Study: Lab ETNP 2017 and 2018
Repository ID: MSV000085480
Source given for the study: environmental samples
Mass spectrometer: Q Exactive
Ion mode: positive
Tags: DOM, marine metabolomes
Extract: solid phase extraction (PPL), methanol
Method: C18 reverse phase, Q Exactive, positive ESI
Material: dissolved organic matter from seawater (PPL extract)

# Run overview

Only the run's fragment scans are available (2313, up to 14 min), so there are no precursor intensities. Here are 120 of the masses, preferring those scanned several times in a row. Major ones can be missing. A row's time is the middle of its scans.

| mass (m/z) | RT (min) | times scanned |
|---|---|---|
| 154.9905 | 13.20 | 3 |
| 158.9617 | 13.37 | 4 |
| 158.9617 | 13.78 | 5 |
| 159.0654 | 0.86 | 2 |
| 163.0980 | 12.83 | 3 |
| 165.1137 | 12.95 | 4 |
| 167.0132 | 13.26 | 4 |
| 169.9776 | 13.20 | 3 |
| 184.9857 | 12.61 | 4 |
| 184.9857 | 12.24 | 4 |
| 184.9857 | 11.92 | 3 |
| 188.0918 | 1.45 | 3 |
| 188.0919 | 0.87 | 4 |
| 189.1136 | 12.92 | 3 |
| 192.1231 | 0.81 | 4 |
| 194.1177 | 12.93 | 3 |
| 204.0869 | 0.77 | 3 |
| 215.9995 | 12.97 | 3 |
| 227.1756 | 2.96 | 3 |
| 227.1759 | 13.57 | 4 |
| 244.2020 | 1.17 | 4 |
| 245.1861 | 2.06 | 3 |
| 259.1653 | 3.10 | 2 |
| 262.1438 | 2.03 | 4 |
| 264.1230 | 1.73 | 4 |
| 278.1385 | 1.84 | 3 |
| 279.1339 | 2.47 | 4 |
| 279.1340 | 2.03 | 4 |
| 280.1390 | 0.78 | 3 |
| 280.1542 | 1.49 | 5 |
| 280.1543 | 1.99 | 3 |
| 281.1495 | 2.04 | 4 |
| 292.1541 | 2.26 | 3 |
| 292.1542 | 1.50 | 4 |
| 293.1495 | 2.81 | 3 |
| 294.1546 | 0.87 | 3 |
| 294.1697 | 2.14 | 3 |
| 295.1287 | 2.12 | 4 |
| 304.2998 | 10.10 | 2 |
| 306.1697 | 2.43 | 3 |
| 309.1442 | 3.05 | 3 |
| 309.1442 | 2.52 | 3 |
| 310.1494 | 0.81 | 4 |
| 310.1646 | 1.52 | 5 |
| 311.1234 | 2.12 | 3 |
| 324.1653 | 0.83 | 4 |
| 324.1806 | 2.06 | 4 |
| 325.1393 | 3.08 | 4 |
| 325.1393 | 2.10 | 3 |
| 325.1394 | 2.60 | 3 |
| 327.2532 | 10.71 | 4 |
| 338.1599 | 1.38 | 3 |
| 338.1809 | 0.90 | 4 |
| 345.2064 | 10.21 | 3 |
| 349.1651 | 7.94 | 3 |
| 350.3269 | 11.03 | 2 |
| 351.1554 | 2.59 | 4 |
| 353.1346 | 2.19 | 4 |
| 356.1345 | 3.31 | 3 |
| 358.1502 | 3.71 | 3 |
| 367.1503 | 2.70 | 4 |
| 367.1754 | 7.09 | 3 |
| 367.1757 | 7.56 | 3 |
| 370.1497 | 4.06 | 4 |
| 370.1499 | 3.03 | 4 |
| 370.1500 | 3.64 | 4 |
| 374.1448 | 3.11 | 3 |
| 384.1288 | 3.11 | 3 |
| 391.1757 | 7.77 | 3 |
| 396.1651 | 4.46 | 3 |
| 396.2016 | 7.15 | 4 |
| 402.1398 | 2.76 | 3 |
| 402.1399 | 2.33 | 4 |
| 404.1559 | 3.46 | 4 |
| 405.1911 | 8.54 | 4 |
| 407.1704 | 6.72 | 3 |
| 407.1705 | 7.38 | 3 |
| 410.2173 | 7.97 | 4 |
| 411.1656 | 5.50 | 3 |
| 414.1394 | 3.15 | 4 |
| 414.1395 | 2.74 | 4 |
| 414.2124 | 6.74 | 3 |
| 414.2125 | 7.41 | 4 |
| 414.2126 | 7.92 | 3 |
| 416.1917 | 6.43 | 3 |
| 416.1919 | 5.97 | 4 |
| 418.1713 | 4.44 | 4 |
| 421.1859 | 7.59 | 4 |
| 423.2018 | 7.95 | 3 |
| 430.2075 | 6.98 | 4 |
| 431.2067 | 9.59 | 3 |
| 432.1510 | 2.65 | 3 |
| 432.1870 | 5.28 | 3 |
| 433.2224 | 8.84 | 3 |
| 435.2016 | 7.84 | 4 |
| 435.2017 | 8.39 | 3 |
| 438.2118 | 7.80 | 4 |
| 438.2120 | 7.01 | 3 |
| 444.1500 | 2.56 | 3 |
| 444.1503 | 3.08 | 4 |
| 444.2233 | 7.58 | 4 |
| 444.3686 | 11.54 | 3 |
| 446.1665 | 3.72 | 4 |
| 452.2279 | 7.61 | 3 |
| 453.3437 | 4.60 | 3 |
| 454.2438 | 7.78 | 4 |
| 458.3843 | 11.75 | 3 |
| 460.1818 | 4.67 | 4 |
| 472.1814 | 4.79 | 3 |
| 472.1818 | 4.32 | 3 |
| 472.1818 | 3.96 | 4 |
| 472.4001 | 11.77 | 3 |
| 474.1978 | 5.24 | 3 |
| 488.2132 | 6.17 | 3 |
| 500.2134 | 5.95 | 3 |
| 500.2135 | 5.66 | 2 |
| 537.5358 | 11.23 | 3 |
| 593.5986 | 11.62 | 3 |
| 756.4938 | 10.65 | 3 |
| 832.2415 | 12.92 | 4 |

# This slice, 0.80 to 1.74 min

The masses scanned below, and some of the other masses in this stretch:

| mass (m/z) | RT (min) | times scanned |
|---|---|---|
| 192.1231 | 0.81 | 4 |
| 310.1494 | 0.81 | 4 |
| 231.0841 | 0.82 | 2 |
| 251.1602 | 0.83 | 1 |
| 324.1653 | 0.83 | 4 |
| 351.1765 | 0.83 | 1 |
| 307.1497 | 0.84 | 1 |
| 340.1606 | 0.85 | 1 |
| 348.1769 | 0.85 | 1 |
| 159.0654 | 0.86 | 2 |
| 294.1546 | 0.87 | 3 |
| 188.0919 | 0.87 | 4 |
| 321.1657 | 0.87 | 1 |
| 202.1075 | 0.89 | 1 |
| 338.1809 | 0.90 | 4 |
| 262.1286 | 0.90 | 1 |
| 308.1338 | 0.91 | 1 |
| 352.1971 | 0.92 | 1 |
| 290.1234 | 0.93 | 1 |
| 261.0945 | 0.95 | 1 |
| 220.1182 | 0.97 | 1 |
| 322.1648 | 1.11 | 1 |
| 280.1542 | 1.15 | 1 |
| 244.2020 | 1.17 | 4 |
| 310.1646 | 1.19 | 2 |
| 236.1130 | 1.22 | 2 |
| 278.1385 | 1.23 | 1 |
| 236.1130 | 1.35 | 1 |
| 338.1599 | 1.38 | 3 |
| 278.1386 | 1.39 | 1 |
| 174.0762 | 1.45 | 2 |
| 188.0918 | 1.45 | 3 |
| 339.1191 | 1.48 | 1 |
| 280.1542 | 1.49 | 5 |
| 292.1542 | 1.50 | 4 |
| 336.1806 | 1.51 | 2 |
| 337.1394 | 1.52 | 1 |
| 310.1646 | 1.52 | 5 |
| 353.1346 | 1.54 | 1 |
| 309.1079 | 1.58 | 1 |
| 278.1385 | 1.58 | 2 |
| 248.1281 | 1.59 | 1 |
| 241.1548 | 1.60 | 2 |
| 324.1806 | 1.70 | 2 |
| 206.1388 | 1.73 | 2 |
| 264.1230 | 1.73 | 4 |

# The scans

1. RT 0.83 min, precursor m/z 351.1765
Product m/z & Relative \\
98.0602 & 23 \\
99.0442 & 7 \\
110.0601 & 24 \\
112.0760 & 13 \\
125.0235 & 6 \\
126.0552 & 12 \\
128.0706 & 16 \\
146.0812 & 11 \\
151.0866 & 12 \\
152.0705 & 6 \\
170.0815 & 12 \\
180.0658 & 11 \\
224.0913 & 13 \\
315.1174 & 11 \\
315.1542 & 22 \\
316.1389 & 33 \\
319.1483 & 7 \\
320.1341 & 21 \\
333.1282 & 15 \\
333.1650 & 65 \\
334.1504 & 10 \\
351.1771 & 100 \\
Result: Ion formula probably C14H27N2O8+. Estimated probability 0.80.

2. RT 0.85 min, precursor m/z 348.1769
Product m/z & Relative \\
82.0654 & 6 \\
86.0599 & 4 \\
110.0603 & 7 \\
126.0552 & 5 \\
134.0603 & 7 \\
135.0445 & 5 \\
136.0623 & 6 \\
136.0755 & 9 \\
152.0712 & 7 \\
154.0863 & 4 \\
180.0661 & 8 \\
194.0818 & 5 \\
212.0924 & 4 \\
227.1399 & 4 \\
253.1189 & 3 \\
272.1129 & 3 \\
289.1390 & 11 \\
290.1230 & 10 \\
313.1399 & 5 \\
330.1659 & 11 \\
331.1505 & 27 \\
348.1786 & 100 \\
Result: Composition C14H26N3O7+; not identified further. Another ion of the same compound would help confirm this. Estimated probability 0.94.

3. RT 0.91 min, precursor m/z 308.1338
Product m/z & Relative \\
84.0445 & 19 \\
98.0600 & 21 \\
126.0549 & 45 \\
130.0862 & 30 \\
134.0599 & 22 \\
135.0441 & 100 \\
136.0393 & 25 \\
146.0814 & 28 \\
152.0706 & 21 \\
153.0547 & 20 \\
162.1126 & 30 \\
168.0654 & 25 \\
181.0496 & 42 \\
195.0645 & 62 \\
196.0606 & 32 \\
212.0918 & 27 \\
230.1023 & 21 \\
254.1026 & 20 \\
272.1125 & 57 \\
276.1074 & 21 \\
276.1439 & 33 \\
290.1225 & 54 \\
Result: Composition C12H22NO8+; not identified further. Estimated probability 1.00. Class: Organooxygen compounds.

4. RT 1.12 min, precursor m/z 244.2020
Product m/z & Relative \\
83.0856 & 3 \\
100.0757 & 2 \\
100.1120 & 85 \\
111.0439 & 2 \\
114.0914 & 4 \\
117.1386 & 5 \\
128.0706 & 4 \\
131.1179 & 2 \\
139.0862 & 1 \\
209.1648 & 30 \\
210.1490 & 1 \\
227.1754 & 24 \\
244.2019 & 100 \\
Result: Neutral losses: NH3 to 227.1754, H2O + NH3 to 209.1648. Tentatively N'-(6-aminohexyl)hexanediamide, NCCCCCCNC(=O)CCCCC(N)=O (C12H25N3O2, [M+H]+). Estimated probability 0.52.
Structure candidates for C12H25N3O2 [M+H]+, most likely first: N'-(6-aminohexyl)hexanediamide, NCCCCCCNC(=O)CCCCC(N)=O 52%; not listed 48%

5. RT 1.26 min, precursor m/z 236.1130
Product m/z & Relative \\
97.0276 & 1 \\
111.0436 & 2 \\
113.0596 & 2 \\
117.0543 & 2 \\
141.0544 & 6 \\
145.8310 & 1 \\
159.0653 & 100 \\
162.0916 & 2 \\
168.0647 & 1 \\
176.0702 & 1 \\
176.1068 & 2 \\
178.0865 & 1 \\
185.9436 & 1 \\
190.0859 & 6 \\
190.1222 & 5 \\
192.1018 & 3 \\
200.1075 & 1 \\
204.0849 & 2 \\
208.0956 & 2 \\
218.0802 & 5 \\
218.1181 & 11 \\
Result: Likely triacetin, CC(=O)OCC(COC(C)=O)OC(C)=O (C9H14O6, [M+NH4]+). Estimated probability 0.81.
Structure candidates for C9H14O6 [M+NH4]+, most likely first: triacetin, CC(=O)OCC(COC(C)=O)OC(C)=O 81%; 1,1-diacetyloxypropan-2-yl acetate, CC(=O)OC(C)C(OC(C)=O)OC(C)=O 4%; not listed 15%

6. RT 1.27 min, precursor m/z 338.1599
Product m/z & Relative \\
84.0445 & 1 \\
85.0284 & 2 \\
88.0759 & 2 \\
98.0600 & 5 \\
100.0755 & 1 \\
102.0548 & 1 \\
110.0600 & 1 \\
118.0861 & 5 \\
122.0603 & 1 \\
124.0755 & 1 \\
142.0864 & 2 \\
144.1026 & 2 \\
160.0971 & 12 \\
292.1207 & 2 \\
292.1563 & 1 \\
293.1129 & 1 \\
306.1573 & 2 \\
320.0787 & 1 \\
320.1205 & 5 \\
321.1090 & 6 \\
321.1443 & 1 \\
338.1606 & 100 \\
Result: Ion formula probably C17H24NO6+. A better scan would help confirm this. Estimated probability 0.76.

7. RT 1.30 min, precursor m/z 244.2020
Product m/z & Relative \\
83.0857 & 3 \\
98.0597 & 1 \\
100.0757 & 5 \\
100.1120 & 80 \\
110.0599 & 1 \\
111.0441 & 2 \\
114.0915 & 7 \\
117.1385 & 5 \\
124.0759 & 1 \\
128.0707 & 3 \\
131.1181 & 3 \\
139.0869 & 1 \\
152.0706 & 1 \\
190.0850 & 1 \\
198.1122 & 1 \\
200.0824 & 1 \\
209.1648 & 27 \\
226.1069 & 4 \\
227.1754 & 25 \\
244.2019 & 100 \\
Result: Neutral losses: NH3 to 227.1754, H2O + NH3 to 209.1648. Tentatively N'-(6-aminohexyl)hexanediamide, NCCCCCCNC(=O)CCCCC(N)=O (C12H25N3O2, [M+H]+). Estimated probability 0.52.
Structure candidates for C12H25N3O2 [M+H]+, most likely first: N'-(6-aminohexyl)hexanediamide, NCCCCCCNC(=O)CCCCC(N)=O 52%; not listed 48%

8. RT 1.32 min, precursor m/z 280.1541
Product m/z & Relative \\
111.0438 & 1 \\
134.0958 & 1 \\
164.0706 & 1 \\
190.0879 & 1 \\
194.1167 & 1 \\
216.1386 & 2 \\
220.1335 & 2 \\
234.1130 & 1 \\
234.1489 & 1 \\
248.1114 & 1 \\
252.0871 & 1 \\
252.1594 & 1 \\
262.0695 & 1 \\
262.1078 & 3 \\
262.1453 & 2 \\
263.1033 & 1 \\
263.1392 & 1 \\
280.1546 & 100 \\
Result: Neutral losses: CH2O2 to 234.1489, C2H6O to 234.1130, C2H4O2 to 220.1335, CH2O2 + H2O to 216.1386. Composition C15H22NO4+; not identified further.

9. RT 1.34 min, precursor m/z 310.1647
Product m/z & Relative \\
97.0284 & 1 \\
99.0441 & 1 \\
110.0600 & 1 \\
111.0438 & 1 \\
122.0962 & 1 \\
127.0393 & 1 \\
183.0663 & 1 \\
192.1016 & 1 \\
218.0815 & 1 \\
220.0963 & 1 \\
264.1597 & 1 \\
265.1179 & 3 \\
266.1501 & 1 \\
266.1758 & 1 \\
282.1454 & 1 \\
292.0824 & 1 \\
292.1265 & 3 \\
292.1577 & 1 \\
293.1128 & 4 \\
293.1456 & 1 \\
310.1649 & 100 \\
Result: Neutral losses: CO2 to 266.1758, CH2O2 to 264.1597. Ion formula probably C16H24NO5+. Another ion of the same compound would help confirm this.

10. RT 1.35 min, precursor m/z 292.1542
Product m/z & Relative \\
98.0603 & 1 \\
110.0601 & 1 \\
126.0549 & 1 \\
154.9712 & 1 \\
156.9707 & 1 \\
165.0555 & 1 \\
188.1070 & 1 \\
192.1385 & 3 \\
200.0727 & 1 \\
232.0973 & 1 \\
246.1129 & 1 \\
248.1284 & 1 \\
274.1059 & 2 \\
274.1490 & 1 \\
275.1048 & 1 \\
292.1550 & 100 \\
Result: Neutral losses: C2H6O to 246.1129. Ion formula probably C16H22NO4+. Estimated probability 0.55.

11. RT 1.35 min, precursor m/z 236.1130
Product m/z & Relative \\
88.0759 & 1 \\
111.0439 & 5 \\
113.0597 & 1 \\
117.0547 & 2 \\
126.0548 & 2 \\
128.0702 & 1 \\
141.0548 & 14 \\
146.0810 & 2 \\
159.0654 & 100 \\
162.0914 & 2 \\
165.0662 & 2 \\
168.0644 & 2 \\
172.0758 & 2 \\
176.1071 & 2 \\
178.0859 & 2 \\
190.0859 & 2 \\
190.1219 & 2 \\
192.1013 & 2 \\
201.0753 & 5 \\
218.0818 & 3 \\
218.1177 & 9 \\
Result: Likely triacetin, CC(=O)OCC(COC(C)=O)OC(C)=O (C9H14O6, [M+NH4]+). Estimated probability 0.79.
Structure candidates for C9H14O6 [M+NH4]+, most likely first: triacetin, CC(=O)OCC(COC(C)=O)OC(C)=O 79%; 1,1-diacetyloxypropan-2-yl acetate, CC(=O)OC(C)C(OC(C)=O)OC(C)=O 4%; not listed 17%

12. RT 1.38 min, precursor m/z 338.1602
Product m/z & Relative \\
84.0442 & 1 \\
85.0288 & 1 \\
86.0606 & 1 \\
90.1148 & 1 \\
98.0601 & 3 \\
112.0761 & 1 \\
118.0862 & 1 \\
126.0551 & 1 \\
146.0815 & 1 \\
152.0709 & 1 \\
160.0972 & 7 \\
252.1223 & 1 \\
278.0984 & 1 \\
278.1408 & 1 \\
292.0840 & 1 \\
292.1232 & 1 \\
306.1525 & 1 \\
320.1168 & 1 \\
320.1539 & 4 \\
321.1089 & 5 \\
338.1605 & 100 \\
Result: Ion formula probably C17H24NO6+. Estimated probability 0.70.

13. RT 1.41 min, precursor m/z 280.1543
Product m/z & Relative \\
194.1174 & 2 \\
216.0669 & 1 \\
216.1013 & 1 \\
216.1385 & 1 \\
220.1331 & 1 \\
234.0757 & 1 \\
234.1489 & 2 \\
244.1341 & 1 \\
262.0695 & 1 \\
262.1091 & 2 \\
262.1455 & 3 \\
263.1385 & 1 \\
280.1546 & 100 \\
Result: Neutral losses: 2 H2O to 244.1341, CH2O2 to 234.1489, C2H4O2 to 220.1331, CH2O2 + H2O to 216.1385. Composition C15H22NO4+; not identified further. A better scan would help confirm this.

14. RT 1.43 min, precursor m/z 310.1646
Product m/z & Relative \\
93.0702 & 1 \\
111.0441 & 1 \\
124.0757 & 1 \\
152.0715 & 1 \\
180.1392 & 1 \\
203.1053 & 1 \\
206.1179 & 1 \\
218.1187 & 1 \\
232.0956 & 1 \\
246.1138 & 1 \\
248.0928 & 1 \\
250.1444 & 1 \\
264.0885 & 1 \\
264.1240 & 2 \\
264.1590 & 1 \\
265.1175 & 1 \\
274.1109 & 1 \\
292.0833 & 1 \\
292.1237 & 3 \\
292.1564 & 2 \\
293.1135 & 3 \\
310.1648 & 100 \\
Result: Neutral losses: CH2O2 to 264.1590, C2H4O2 to 250.1444. Ion formula probably C16H24NO5+. Another ion of the same compound would help confirm this.

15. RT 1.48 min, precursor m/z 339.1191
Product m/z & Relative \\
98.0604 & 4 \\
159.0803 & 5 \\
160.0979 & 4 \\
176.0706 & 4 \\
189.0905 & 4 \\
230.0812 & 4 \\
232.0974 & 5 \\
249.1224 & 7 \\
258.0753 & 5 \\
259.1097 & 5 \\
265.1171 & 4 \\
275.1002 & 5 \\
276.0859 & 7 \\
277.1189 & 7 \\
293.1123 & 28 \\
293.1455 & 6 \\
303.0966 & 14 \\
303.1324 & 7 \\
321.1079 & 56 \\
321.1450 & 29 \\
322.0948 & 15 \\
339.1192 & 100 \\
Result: Neutral losses: H2O to 321.1079. C15H19N2O7+; most likely C15H18N2O7 as [M+H]+. No structure assigned. Estimated probability 0.84.

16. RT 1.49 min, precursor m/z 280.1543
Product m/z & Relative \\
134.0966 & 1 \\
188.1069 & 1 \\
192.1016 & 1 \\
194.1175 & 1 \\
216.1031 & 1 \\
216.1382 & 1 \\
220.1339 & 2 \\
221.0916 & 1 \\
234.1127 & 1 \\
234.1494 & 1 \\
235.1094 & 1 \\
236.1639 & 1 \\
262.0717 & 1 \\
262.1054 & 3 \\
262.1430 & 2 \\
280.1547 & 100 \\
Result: Neutral losses: H2O to 262.1430, CH2O2 to 234.1494, C2H4O2 to 220.1339, C6H10O4 to 134.0966. Composition C15H22NO4+; not identified further. Estimated probability 0.99.

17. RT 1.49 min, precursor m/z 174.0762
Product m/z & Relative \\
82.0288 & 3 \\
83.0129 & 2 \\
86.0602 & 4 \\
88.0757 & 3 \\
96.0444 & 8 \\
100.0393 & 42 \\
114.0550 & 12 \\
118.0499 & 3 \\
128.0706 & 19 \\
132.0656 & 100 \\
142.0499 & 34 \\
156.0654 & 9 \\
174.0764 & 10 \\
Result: Neutral losses: CH4O to 142.0499, C2H2O to 132.0656, CH2O2 to 128.0706, C2H4O2 to 114.0550. C7H12NO4+; most likely C7H11NO4 as [M+H]+. No structure assigned. Estimated probability 0.90.

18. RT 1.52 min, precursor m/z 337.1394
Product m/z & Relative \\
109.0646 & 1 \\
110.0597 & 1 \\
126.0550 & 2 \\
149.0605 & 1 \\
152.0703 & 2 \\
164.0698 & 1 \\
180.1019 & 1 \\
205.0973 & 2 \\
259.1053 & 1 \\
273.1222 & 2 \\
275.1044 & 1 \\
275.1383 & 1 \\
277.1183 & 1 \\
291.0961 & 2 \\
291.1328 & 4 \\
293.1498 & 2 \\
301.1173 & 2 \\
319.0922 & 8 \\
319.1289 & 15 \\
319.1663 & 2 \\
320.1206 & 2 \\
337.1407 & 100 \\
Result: Neutral losses: H2O to 319.1289, 2 H2O to 301.1173, CO2 to 293.1498, CH2O2 to 291.1328. C16H21N2O6+; most likely C16H20N2O6 as [M+H]+. No structure assigned. Estimated probability 0.85.

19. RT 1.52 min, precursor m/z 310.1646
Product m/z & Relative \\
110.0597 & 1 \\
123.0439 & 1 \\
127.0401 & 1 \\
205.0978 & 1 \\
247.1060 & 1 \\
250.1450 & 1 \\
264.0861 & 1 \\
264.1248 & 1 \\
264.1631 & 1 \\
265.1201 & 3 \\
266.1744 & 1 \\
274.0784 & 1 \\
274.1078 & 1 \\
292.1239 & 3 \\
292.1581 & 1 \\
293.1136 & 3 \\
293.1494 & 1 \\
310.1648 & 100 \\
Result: Neutral losses: CO2 to 266.1744. Ion formula probably C16H24NO5+. Another ion of the same compound would help confirm this.

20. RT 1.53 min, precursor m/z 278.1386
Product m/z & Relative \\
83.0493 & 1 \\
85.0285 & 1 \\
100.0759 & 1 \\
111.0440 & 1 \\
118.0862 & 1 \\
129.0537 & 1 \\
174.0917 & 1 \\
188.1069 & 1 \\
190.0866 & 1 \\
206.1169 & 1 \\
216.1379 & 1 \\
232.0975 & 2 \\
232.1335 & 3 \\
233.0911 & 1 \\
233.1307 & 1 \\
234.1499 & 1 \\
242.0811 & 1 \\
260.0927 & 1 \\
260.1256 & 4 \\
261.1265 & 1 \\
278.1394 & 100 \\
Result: Neutral losses: CH2O2 to 232.1335, C2H6O to 232.0975. Ion formula probably C15H20NO4+. Estimated probability 0.73.

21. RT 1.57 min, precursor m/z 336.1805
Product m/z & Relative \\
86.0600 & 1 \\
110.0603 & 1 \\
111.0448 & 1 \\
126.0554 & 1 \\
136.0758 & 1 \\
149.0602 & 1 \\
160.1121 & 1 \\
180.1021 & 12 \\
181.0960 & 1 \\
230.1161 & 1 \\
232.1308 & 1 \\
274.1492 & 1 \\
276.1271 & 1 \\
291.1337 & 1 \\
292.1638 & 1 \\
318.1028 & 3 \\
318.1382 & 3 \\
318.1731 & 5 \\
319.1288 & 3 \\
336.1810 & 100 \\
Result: Ion formula probably C18H26NO5+. A better scan would help confirm this.

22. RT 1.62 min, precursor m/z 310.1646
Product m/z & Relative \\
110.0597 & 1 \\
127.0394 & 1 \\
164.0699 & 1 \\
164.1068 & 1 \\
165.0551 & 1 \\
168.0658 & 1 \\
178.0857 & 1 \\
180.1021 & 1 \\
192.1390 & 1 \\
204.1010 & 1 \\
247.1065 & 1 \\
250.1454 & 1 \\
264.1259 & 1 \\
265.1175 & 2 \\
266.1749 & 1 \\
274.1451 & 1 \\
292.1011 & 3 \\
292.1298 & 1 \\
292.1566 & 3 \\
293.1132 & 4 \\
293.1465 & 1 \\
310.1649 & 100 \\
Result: Reads as metal adduct ion. Estimated probability 0.57.

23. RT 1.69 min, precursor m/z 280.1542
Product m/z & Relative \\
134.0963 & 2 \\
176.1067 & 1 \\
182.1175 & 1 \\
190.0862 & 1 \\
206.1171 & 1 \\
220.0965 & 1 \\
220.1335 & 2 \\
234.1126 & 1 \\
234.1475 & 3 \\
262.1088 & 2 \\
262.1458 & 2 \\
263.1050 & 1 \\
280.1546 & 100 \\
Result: Neutral losses: CH2O2 to 234.1475, C2H6O to 234.1126, C2H4O2 to 220.1335, C6H10O4 to 134.0963. Composition C15H22NO4+; not identified further.

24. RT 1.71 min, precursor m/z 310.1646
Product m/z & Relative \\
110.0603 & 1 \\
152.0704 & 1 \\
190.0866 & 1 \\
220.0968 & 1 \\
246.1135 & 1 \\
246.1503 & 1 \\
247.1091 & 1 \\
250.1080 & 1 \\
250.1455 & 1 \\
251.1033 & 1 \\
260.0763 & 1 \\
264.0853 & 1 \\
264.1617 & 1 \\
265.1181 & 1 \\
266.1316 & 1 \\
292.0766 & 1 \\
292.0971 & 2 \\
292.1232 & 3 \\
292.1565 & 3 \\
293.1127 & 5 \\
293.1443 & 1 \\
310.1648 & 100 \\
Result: Reads as metal adduct ion. Estimated probability 0.57.

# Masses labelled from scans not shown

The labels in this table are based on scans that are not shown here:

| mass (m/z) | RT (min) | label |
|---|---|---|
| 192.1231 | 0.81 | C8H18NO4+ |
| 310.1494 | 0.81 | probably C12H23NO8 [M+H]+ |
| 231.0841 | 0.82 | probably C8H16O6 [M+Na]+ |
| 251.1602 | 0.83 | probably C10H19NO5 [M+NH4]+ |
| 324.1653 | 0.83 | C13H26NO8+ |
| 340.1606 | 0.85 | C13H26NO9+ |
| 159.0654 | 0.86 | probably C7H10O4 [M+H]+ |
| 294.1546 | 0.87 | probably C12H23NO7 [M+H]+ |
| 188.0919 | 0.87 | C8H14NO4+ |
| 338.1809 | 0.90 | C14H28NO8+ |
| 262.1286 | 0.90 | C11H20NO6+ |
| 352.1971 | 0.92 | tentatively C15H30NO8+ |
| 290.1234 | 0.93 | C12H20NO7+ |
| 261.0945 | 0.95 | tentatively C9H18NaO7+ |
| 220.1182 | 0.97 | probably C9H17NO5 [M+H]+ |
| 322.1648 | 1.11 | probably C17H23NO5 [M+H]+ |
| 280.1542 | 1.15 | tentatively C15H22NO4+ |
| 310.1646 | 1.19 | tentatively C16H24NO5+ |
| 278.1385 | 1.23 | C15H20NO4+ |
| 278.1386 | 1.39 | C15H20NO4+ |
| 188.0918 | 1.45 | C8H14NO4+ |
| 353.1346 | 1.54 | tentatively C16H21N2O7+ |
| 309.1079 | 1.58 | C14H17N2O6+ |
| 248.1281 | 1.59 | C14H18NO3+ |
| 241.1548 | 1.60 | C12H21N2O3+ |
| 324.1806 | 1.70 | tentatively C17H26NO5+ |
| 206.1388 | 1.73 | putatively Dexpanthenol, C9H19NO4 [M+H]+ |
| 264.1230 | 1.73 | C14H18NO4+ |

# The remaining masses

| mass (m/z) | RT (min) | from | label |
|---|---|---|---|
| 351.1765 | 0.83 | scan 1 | tentatively C14H27N2O8+ |
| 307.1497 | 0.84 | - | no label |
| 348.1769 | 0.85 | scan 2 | probably C14H26N3O7+ |
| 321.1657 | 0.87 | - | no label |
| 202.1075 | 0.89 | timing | probably [M+H-H2O]+ of the molecule that gives 220.1182 (C9H17NO5) |
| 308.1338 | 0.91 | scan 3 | C12H22NO8+ |
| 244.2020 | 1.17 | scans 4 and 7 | tentatively N'-(6-aminohexyl)hexanediamide, C12H25N3O2 [M+H]+, usually a lab contaminant |
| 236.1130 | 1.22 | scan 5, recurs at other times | likely triacetin, C9H14O6 [M+NH4]+ (perhaps background, or a peak's tail) |
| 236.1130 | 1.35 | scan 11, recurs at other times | likely triacetin, C9H14O6 [M+NH4]+ (perhaps background, or a peak's tail) |
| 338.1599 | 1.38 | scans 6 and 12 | tentatively C17H24NO6+ |
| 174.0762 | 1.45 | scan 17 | probably C7H11NO4 [M+H]+ |
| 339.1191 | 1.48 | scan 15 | probably C15H18N2O7 [M+H]+ |
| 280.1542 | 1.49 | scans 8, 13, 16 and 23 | probably C15H22NO4+ |
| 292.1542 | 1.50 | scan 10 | tentatively C16H22NO4+ |
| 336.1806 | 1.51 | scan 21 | tentatively C18H26NO5+ |
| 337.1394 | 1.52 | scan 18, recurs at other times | probably C16H20N2O6 [M+H]+ (perhaps background, or a peak's tail) |
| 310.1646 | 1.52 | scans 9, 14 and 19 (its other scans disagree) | tentatively C16H24NO5+ |
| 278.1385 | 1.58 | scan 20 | tentatively C15H20NO4+ |

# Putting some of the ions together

- At 0.97 min, 2 masses probably come from one molecule, C9H17NO5: 220.1182 [M+H]+ and 202.1075 [M+H-H2O]+.